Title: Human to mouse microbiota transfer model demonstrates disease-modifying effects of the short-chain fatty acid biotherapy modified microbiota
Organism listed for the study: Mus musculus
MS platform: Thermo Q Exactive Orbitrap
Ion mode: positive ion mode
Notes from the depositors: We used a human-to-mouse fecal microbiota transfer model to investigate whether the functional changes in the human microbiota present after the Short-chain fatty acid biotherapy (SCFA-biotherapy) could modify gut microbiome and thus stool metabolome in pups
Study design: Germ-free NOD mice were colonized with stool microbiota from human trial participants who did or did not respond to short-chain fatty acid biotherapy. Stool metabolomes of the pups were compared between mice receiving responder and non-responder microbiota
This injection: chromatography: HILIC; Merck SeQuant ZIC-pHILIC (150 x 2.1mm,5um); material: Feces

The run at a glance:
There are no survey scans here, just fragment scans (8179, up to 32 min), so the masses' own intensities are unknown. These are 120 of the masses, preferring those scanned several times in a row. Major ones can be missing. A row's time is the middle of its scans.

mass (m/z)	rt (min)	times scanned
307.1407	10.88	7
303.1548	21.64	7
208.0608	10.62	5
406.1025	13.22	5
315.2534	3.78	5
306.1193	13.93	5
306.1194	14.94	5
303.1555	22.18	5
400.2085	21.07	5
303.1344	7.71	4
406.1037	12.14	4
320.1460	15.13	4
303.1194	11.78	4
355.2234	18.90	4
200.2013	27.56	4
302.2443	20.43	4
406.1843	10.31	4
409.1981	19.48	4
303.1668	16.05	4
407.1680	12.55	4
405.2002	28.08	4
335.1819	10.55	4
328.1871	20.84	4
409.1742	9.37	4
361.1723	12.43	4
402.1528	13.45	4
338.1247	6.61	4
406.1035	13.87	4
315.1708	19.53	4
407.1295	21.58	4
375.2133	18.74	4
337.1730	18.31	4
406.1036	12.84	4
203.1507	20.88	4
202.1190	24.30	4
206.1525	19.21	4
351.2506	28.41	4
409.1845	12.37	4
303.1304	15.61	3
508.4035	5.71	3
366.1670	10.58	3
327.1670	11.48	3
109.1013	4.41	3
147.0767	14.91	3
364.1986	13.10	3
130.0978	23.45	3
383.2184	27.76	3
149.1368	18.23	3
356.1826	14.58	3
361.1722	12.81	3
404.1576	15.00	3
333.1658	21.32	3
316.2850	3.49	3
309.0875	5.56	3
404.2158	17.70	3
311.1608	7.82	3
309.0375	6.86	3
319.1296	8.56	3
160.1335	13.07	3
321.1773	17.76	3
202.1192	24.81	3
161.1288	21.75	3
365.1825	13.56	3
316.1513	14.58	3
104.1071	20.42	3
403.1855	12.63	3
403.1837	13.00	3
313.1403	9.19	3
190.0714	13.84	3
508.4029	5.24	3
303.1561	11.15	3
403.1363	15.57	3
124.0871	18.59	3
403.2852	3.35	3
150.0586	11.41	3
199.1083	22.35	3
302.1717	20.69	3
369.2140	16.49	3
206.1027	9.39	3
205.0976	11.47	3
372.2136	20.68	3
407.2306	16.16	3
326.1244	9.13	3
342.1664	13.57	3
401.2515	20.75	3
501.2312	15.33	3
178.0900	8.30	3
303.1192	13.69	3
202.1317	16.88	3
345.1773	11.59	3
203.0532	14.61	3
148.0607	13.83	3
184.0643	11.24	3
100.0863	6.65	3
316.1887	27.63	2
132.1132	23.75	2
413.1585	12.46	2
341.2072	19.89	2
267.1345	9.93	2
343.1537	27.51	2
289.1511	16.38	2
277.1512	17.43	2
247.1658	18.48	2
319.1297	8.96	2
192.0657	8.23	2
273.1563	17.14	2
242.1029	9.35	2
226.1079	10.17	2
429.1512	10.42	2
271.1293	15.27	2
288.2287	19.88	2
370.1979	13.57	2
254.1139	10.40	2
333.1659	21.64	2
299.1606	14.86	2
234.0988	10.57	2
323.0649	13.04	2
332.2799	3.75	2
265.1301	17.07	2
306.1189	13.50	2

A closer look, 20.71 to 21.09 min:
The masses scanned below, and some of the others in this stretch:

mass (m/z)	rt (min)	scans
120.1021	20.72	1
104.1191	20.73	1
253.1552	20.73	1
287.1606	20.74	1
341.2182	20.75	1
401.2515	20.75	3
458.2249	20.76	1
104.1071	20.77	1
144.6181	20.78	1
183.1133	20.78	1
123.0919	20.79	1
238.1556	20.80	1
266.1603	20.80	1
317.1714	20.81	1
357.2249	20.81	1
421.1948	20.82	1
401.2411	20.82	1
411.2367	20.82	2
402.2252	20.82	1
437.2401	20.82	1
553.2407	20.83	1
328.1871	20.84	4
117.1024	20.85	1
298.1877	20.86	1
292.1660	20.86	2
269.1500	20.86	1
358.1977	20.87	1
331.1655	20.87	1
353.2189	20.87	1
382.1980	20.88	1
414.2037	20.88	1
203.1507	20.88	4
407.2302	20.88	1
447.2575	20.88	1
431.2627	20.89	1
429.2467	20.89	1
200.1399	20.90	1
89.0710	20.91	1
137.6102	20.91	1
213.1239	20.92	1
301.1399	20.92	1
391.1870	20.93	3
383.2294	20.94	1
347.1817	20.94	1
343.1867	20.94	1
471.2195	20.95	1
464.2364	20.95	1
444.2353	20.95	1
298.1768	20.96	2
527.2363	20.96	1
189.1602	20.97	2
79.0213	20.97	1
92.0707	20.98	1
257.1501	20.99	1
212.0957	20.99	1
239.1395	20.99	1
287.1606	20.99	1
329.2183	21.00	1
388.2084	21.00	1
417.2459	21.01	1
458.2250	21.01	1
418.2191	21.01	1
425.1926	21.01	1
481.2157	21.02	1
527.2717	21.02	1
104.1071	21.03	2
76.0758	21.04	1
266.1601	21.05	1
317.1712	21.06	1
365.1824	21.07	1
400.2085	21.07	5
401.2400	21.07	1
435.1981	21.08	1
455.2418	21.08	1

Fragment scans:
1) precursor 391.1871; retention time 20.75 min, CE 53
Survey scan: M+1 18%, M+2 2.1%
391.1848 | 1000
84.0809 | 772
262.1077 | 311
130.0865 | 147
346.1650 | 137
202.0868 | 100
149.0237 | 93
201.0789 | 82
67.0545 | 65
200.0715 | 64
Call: Precursor loses CH3NO to 346.1650. Ion formula probably C20H27N2O6+. This spectrum alone may not be enough to confirm it.

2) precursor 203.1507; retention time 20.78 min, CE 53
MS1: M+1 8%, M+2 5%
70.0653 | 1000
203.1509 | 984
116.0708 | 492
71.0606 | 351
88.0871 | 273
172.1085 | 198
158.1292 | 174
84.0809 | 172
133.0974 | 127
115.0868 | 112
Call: Putatively Symmetric dimethylarginine (C8H18N4O2, [M+H]+): CN=C(NC)NCCCC(N)C(=O)O Ambiguous: N,N-dimethylarginine (CN(C)C(=N)NCCCC(N)C(=O)O) fits too.

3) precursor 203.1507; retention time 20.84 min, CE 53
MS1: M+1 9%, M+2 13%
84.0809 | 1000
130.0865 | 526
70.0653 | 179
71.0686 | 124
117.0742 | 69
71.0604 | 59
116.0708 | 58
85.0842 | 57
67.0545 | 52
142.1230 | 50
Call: Peaks explained: 130.0865 C6H12NO2+, 84.0809 C5H10N+, 70.0653 C4H8N+. Ion formula C8H19N4O2+; adduct and structure open.

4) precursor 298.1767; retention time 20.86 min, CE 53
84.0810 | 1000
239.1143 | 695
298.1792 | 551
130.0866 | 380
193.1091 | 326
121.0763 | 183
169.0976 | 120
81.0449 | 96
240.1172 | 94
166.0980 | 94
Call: Small ions: 169.0976 C8H13N2O2+, 130.0866 C6H12NO2+, 121.0763 C7H9N2+, 84.0810 C5H10N+, 81.0449 C4H5N2+. Possible markers: 84.0810 (lysine or pipecolate immonium). The spectrum may be mixed.

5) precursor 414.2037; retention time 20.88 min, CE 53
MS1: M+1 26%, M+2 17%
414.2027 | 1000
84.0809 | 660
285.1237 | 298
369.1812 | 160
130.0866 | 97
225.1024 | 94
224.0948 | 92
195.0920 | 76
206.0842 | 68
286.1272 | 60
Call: Precursor loses CH3NO to 369.1812. Fragment formulas: 369.1812 C21H25N2O4+, 285.1237 C16H17N2O3+, 225.1024 C14H13N2O+, 195.0920 C13H11N2+, 130.0866 C6H12NO2+, 84.0809 C5H10N+. Ion formula probably C22H28N3O5+.

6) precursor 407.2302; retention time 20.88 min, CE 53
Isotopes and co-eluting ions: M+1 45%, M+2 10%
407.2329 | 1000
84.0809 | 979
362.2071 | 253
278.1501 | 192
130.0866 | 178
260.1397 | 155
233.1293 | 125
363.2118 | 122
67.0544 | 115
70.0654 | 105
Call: Small ions: 130.0866 C6H12NO2+, 84.0809 C5H10N+, 70.0654 C4H8N+, 67.0544 C5H7+. Possible markers: 84.0809 (lysine or pipecolate immonium). Candidate ion formulas, none certain: C20H31N4O5+ 0.38.

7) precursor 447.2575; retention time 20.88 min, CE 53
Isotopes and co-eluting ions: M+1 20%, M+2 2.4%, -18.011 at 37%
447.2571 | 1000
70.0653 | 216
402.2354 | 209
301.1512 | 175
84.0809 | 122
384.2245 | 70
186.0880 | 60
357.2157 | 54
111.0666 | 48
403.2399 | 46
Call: Precursor loses CH3NO to 402.2354. Small ions: 111.0666 C4H7N4+, 84.0809 C5H10N+, 70.0653 C4H8N+. Possible markers: 84.0809 (lysine or pipecolate immonium), 70.0653 (proline immonium). Candidate ion formulas, none certain: C18H35N6O7+ 0.39.

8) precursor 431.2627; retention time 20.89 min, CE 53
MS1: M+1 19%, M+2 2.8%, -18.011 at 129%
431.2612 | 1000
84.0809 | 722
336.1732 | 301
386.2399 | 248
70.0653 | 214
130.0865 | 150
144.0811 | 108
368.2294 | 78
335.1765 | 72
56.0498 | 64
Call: Small ions: 144.0811 C10H10N+, 130.0865 C6H12NO2+, 84.0809 C5H10N+, 70.0653 C4H8N+, 56.0498 C3H6N+. Possible markers: 84.0809 (lysine or pipecolate immonium), 70.0653 (proline immonium).

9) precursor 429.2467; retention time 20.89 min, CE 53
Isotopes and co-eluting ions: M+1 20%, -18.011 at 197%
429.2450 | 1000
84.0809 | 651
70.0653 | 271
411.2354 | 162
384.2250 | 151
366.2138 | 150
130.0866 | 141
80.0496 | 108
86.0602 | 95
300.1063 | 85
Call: Precursor loses H2O to 411.2354, CH3NO to 384.2250. [M+H]+ of C18H32N6O6; best candidate, uncertain: Glucosepane, NC(CCCCN1CC(O)C(O)CC2NC(=NCCCC(N)C(=O)O)N=C21)C(=O)O.
Candidates for C18H32N6O6 [M+H]+, with the chance of each: Glucosepane, NC(CCCCN1CC(O)C(O)CC2NC(=NCCCC(N)C(=O)O)N=C21)C(=O)O 0.55; other 0.45

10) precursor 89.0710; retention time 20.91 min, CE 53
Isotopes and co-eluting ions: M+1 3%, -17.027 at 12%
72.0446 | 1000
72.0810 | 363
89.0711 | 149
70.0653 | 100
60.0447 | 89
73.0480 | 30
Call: Fragments: 72.0446 C3H6NO+, 60.0447 C2H6NO+. Ion C3H9N2O+, likely [M+H]+ of C3H8N2O; structure open.
Candidates for C3H8N2O [M+H]+, with the chance of each: beta-alaninamide, NCCC(N)=O 0.19; other 0.81

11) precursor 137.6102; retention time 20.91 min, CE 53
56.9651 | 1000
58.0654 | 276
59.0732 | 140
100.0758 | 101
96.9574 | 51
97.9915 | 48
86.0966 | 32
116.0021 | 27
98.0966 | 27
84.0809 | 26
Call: Not annotated.

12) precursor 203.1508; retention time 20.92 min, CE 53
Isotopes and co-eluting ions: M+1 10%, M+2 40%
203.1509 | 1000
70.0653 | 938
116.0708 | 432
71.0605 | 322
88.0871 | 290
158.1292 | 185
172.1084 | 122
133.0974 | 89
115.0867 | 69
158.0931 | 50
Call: Level 2: Symmetric dimethylarginine | C8H18N4O2 | [M+H]+ | CN=C(NC)NCCCC(N)C(=O)O Ambiguous: N,N-dimethylarginine (CN(C)C(=N)NCCCC(N)C(=O)O) fits too.

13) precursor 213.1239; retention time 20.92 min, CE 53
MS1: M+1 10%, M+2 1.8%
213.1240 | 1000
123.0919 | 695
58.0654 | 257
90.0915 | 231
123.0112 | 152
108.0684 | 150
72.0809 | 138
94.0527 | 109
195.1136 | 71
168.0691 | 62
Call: Ion formula probably C10H17N2O3+.

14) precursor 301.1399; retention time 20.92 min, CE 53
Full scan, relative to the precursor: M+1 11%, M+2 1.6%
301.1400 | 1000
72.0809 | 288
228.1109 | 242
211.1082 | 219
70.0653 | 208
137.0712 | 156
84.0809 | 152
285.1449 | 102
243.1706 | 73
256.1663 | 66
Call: Ion formula C13H21N2O6+; adduct and structure open.

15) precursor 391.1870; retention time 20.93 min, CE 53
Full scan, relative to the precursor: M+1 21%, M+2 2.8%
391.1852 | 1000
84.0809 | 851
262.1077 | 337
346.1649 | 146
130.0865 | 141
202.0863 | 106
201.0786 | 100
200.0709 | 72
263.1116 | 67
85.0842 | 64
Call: Precursor loses CH3NO to 346.1649. Candidate ion formulas, none certain: C20H27N2O6+ 0.78. If right, neutral C20H26N2O6, [M+H]+. Assuming C20H27N2O6+: assigned ions: 346.1649 C19H24NO5+, 262.1077 C14H16NO4+, 84.0809 C5H10N+.

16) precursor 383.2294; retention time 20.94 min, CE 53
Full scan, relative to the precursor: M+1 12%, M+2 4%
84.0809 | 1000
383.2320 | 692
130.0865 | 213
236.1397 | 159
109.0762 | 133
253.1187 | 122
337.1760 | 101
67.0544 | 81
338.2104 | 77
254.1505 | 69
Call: Small ions: 130.0865 C6H12NO2+, 109.0762 C6H9N2+, 84.0809 C5H10N+, 67.0544 C5H7+. Possible markers: 84.0809 (lysine or pipecolate immonium). Candidate ion formulas, none certain: C18H31N4O5+ 0.66. If right, neutral C18H30N4O5, [M+H]+.

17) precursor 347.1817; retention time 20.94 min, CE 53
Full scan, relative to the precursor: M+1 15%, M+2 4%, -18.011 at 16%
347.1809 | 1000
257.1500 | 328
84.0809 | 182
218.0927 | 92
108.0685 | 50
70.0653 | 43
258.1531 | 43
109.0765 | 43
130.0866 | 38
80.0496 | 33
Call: Ion C15H27N2O7+; neutral C15H26N2O7, RDBE 4; structure open.

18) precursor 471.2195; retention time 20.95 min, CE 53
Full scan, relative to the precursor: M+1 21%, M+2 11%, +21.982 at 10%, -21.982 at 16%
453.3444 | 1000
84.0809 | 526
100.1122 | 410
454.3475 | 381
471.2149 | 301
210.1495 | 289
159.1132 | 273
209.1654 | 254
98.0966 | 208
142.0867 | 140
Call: Ion formula probably C18H35N2O12+. This spectrum alone may not be enough to confirm it.
Candidates for C18H34N2O12 [M+H]+, with the chance of each: NC(CCCCNCC(=O)C(O)C(OC1OC(CO)C(O)C(O)C1O)C(O)CO)C(=O)O 0.08; NC(CCCCNCC1(O)OCC(O)C(OC2OC(CO)C(O)C(O)C2O)C1O)C(=O)O 0.07; NCCCCC(NCC1(O)OCC(O)C(OC2OC(CO)C(O)C(O)C2O)C1O)C(=O)O 0.04; other 0.81

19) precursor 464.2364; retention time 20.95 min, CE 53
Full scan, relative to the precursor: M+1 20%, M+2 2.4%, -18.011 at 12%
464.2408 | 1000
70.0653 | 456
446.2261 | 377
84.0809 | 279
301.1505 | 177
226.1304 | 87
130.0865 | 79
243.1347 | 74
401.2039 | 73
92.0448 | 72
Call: Precursor loses H2O to 446.2261. Small ions: 130.0865 C6H12NO2+, 84.0809 C5H10N+, 70.0653 C4H8N+. Possible markers: 84.0809 (lysine or pipecolate immonium), 70.0653 (proline immonium).

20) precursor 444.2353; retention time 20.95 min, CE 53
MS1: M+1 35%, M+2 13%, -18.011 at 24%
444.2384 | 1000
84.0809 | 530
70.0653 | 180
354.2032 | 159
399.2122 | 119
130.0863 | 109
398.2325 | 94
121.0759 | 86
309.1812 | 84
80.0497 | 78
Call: Candidate ion formulas, none certain: C20H34N3O8+ 0.64. If right, neutral C20H33N3O8, [M+H]+. Assuming C20H34N3O8+: fragment formulas: 399.2122 C19H31N2O7+, 354.2032 C17H28N3O5+, 130.0863 C6H12NO2+, 121.0759 C7H9N2+, 84.0809 C5H10N+, 70.0653 C4H8N+.

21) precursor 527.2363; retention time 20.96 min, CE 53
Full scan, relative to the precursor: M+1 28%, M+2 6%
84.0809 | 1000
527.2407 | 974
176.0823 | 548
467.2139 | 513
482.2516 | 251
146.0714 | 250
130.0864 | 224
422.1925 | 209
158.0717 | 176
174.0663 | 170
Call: Precursor loses C2H4O2 to 467.2139. Small ions: 158.0717 C9H8N3+, 146.0714 C8H8N3+, 130.0864 C6H12NO2+, 84.0809 C5H10N+. Possible markers: 84.0809 (lysine or pipecolate immonium). Candidate ion formulas, none certain: C23H35N4O10+ 0.08.

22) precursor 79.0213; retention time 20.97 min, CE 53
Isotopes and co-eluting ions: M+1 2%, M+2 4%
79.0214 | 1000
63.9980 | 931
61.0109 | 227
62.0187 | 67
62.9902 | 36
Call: Precursor loses H2O to 61.0109. Likely Dimethyl sulfoxide, C[S+](C)[O-] or a close isomer (C2H6OS, [M+H]+).
Candidates for C2H6OS [M+H]+, with the chance of each: Dimethyl sulfoxide, C[S+](C)[O-] 0.39; other 0.61

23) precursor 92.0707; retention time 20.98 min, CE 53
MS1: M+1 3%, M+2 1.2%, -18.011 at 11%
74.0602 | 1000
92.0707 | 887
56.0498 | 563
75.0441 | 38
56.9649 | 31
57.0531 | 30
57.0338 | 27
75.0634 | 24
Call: Ion C3H10NO2+, likely [M+H]+ of C3H9NO2; structure open. Class: Organooxygen compounds.
Candidates for C3H9NO2 [M+H]+, with the chance of each: Serinol, NC(CO)CO 0.37; 3-aminopropane-1,2-diol, NCC(O)CO 0.21; other 0.42

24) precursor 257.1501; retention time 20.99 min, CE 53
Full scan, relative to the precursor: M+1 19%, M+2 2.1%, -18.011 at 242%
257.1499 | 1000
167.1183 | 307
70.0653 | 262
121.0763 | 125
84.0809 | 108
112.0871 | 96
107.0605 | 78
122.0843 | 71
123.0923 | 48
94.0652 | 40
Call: Ion formula C12H21N2O4+; adduct and structure open. This ion alone may not settle the call.

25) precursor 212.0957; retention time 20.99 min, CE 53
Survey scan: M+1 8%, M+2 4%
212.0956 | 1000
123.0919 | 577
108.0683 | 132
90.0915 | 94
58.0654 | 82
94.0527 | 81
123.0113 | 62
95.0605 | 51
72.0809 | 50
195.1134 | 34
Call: Ion formula probably C7H18NO4S+. This spectrum alone may not be enough to confirm it.

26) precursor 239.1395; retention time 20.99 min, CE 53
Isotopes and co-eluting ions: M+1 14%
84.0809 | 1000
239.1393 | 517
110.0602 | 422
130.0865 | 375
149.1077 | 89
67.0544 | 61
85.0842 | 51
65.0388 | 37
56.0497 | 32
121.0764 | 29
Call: Ion C12H19N2O3+, likely [M+H]+ of C12H18N2O3; structure open.
Candidates for C12H18N2O3 [M+H]+, with the chance of each: 2-amino-6-(2-methyl-4-oxopyridin-1-yl)hexanoic acid, Cc1cc(=O)ccn1CCCCC(N)C(=O)O 0.08; NC(CCCCNc1ccc(O)cc1)C(=O)O (in silico) 0.03; other 0.89

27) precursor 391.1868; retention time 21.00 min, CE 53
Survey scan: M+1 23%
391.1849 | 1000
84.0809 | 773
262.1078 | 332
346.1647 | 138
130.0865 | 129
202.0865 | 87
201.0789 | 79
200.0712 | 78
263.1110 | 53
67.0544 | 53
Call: Precursor loses CH3NO to 346.1647. Small ions: 130.0865 C6H12NO2+, 84.0809 C5H10N+, 67.0544 C5H7+. Possible markers: 84.0809 (lysine or pipecolate immonium). Candidate ion formulas, none certain: C20H27N2O6+ 0.77. If right, neutral C20H26N2O6, [M+H]+.

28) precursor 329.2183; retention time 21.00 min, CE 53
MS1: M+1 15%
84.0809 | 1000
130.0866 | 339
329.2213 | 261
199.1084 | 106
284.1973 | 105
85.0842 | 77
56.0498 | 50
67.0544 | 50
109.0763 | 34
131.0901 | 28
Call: Precursor loses CH3NO to 284.1973. Small ions: 130.0866 C6H12NO2+, 84.0809 C5H10N+, 67.0544 C5H7+, 56.0498 C3H6N+. Possible markers: 84.0809 (lysine or pipecolate immonium). Candidate ion formulas, none certain: C15H29N4O4+ 0.14.

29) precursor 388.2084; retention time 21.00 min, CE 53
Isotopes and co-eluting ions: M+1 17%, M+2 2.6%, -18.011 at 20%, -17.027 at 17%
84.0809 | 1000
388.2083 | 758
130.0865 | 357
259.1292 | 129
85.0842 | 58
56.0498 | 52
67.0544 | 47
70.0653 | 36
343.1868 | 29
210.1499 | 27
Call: Fragments: 259.1292 C11H19N2O5+, 130.0865 C6H12NO2+, 84.0809 C5H10N+, 67.0544 C5H7+, 56.0498 C3H6N+. Ion formula probably C17H30N3O7+.

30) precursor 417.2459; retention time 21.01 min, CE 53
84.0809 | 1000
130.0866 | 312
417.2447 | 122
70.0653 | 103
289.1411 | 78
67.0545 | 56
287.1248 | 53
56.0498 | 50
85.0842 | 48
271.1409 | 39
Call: Small ions: 130.0866 C6H12NO2+, 84.0809 C5H10N+, 70.0653 C4H8N+, 67.0545 C5H7+. Possible markers: 84.0809 (lysine or pipecolate immonium). The spectrum may be mixed.

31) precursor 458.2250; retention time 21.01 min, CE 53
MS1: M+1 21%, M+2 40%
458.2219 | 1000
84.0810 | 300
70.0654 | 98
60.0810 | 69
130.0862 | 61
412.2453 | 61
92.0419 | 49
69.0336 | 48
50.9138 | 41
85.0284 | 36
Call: Small ions: 130.0862 C6H12NO2+, 84.0810 C5H10N+, 70.0654 C4H8N+, 69.0336 C4H5O+, 60.0810 C3H10N+. Possible markers: 84.0810 (lysine or pipecolate immonium), 70.0654 (proline immonium). Candidate ion formulas, none certain: C18H36NO12+ 0.09.

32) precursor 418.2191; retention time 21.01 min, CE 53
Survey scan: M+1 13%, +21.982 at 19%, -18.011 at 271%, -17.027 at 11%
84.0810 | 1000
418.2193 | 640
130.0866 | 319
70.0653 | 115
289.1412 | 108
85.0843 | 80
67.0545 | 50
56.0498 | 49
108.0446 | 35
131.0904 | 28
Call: Candidate ion formulas, none certain: C18H32N3O8+ 0.60. If right, neutral C18H31N3O8, [M+H]+. Assuming C18H32N3O8+: fragments: 130.0866 C6H12NO2+, 84.0810 C5H10N+, 70.0653 C4H8N+, 67.0545 C5H7+.

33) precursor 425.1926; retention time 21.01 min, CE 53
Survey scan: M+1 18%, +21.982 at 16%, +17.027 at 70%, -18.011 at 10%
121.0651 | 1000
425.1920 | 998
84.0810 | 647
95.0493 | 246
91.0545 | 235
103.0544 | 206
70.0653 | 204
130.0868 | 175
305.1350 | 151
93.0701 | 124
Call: Ion C20H29N2O8+; neutral C20H28N2O8, RDBE 8; structure open.

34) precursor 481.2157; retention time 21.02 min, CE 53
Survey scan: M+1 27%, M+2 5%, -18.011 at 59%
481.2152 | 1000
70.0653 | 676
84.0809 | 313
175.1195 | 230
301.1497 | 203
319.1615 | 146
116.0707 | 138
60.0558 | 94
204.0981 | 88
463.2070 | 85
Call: Precursor loses C6H10O5 to 319.1615. Small ions: 116.0707 C5H10NO2+, 84.0809 C5H10N+, 70.0653 C4H8N+. Possible markers: 84.0809 (lysine or pipecolate immonium), 70.0653 (proline immonium). Candidate ion formulas, none certain: C18H33N4O11+ 0.20.

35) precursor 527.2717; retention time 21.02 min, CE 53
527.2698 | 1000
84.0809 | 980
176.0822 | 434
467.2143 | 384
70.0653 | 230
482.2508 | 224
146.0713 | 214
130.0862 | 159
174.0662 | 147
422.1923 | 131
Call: Candidate ion formulas, none certain: C24H39N4O9+ 0.69. If right, neutral C24H38N4O9, [M+H]+. Assuming C24H39N4O9+: assigned ions: 482.2508 C23H36N3O8+, 467.2143 C21H31N4O8+, 176.0822 C9H10N3O+, 146.0713 C8H8N3+, 84.0809 C5H10N+, 70.0653 C4H8N+. The spectrum may be mixed.

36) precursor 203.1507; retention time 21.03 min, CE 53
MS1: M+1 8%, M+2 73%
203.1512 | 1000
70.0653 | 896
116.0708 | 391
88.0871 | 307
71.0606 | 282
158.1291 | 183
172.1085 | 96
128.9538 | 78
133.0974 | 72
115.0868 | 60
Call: Assigned product ions: 116.0708 C5H10NO2+, 88.0871 C3H10N3+, 71.0606 C3H7N2+, 70.0653 C4H8N+. Putatively Symmetric dimethylarginine (C8H18N4O2, [M+H]+): CN=C(NC)NCCCC(N)C(=O)O Could also be N,N-dimethylarginine (CN(C)C(=N)NCCCC(N)C(=O)O).

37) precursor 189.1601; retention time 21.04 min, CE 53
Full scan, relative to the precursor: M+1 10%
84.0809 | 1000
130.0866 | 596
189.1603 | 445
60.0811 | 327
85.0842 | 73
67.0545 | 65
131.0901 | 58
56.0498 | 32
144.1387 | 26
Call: Nepsilon,nepsilon,nepsilon-trimethyllysine, C9H20N2O2, [M+H]+, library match (level 2). SMILES [N+](C)(C)(C)CCCCC(N)C(=O)[O-]

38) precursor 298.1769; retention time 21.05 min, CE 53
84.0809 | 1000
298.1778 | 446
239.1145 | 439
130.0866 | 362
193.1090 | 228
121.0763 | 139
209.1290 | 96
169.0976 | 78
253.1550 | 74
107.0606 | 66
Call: Assigned product ions: 130.0866 C6H12NO2+, 84.0809 C5H10N+. Ion formula C14H24N3O4+; adduct and structure open.

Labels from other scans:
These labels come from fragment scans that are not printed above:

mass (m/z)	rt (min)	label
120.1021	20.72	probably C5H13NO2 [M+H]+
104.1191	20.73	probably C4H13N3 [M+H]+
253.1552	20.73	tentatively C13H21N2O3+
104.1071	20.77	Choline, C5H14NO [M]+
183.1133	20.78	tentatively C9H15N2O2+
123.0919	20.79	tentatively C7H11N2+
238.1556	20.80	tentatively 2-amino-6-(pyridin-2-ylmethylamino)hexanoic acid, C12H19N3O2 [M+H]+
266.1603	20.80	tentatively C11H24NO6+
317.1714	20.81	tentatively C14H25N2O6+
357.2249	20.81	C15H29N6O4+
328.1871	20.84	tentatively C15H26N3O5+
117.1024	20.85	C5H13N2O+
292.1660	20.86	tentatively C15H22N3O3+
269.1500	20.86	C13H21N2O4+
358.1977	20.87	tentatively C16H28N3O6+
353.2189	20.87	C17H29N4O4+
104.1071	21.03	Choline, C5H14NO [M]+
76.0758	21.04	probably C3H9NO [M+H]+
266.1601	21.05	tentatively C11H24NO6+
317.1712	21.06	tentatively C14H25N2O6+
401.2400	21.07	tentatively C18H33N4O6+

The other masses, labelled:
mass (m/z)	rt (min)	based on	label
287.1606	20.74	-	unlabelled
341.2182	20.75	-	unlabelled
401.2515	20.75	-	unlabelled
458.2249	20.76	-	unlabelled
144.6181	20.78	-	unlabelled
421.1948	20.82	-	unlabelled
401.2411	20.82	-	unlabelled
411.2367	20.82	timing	probably [M+H-H2O]+ of the molecule that gives 429.2467 (tentatively Glucosepane)
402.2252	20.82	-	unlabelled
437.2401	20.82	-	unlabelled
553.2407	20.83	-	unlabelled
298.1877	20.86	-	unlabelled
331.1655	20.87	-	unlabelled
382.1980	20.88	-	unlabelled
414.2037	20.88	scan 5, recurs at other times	tentatively C22H28N3O5+ (perhaps background, or a peak's tail)
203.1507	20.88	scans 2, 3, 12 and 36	putatively Symmetric dimethylarginine or an isomer, C8H18N4O2 [M+H]+
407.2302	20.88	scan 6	unlabelled
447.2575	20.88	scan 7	unlabelled
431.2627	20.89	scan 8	unlabelled
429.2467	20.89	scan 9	tentatively Glucosepane, C18H32N6O6 [M+H]+
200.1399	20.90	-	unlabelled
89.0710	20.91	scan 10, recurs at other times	probably C3H8N2O [M+H]+ (perhaps background, or a peak's tail)
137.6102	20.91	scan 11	unlabelled
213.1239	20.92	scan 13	tentatively C10H17N2O3+
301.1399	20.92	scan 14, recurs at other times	C13H21N2O6+ (perhaps background, or a peak's tail)
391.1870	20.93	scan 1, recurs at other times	tentatively C20H27N2O6+ (perhaps background, or a peak's tail)
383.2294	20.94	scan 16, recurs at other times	unlabelled (perhaps background, or a peak's tail)
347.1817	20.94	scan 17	C15H27N2O7+
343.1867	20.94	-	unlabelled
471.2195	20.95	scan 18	tentatively C18H35N2O12+
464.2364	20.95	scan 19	unlabelled
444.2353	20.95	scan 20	unlabelled
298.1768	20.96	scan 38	C14H24N3O4+
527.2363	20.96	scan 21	unlabelled
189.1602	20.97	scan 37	putatively Nepsilon,nepsilon,nepsilon-trimethyllysine, C9H20N2O2 [M+H]+
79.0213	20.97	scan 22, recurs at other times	likely Dimethyl sulfoxide or an isomer, C2H6OS [M+H]+, usually a lab contaminant (perhaps background, or a peak's tail)
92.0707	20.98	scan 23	probably C3H9NO2 [M+H]+
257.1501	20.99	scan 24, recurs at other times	probably C12H21N2O4+ (perhaps background, or a peak's tail)
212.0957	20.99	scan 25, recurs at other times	tentatively C7H18NO4S+ (perhaps background, or a peak's tail)
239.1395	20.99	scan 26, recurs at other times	probably C12H18N2O3 [M+H]+ (perhaps background, or a peak's tail)
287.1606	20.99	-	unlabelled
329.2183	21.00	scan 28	unlabelled
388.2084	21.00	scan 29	tentatively C17H30N3O7+
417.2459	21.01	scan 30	unlabelled
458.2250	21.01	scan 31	unlabelled
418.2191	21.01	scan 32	unlabelled
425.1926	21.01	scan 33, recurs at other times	C20H29N2O8+ (perhaps background, or a peak's tail)
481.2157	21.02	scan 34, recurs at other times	unlabelled (perhaps background, or a peak's tail)
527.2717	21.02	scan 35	unlabelled
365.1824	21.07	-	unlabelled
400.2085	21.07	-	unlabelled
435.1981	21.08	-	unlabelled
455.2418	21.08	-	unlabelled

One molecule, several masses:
- At 20.89 min, 2 masses probably come from one molecule, tentatively Glucosepane (C18H32N6O6): 429.2467 [M+H]+ and 411.2367 [M+H-H2O]+.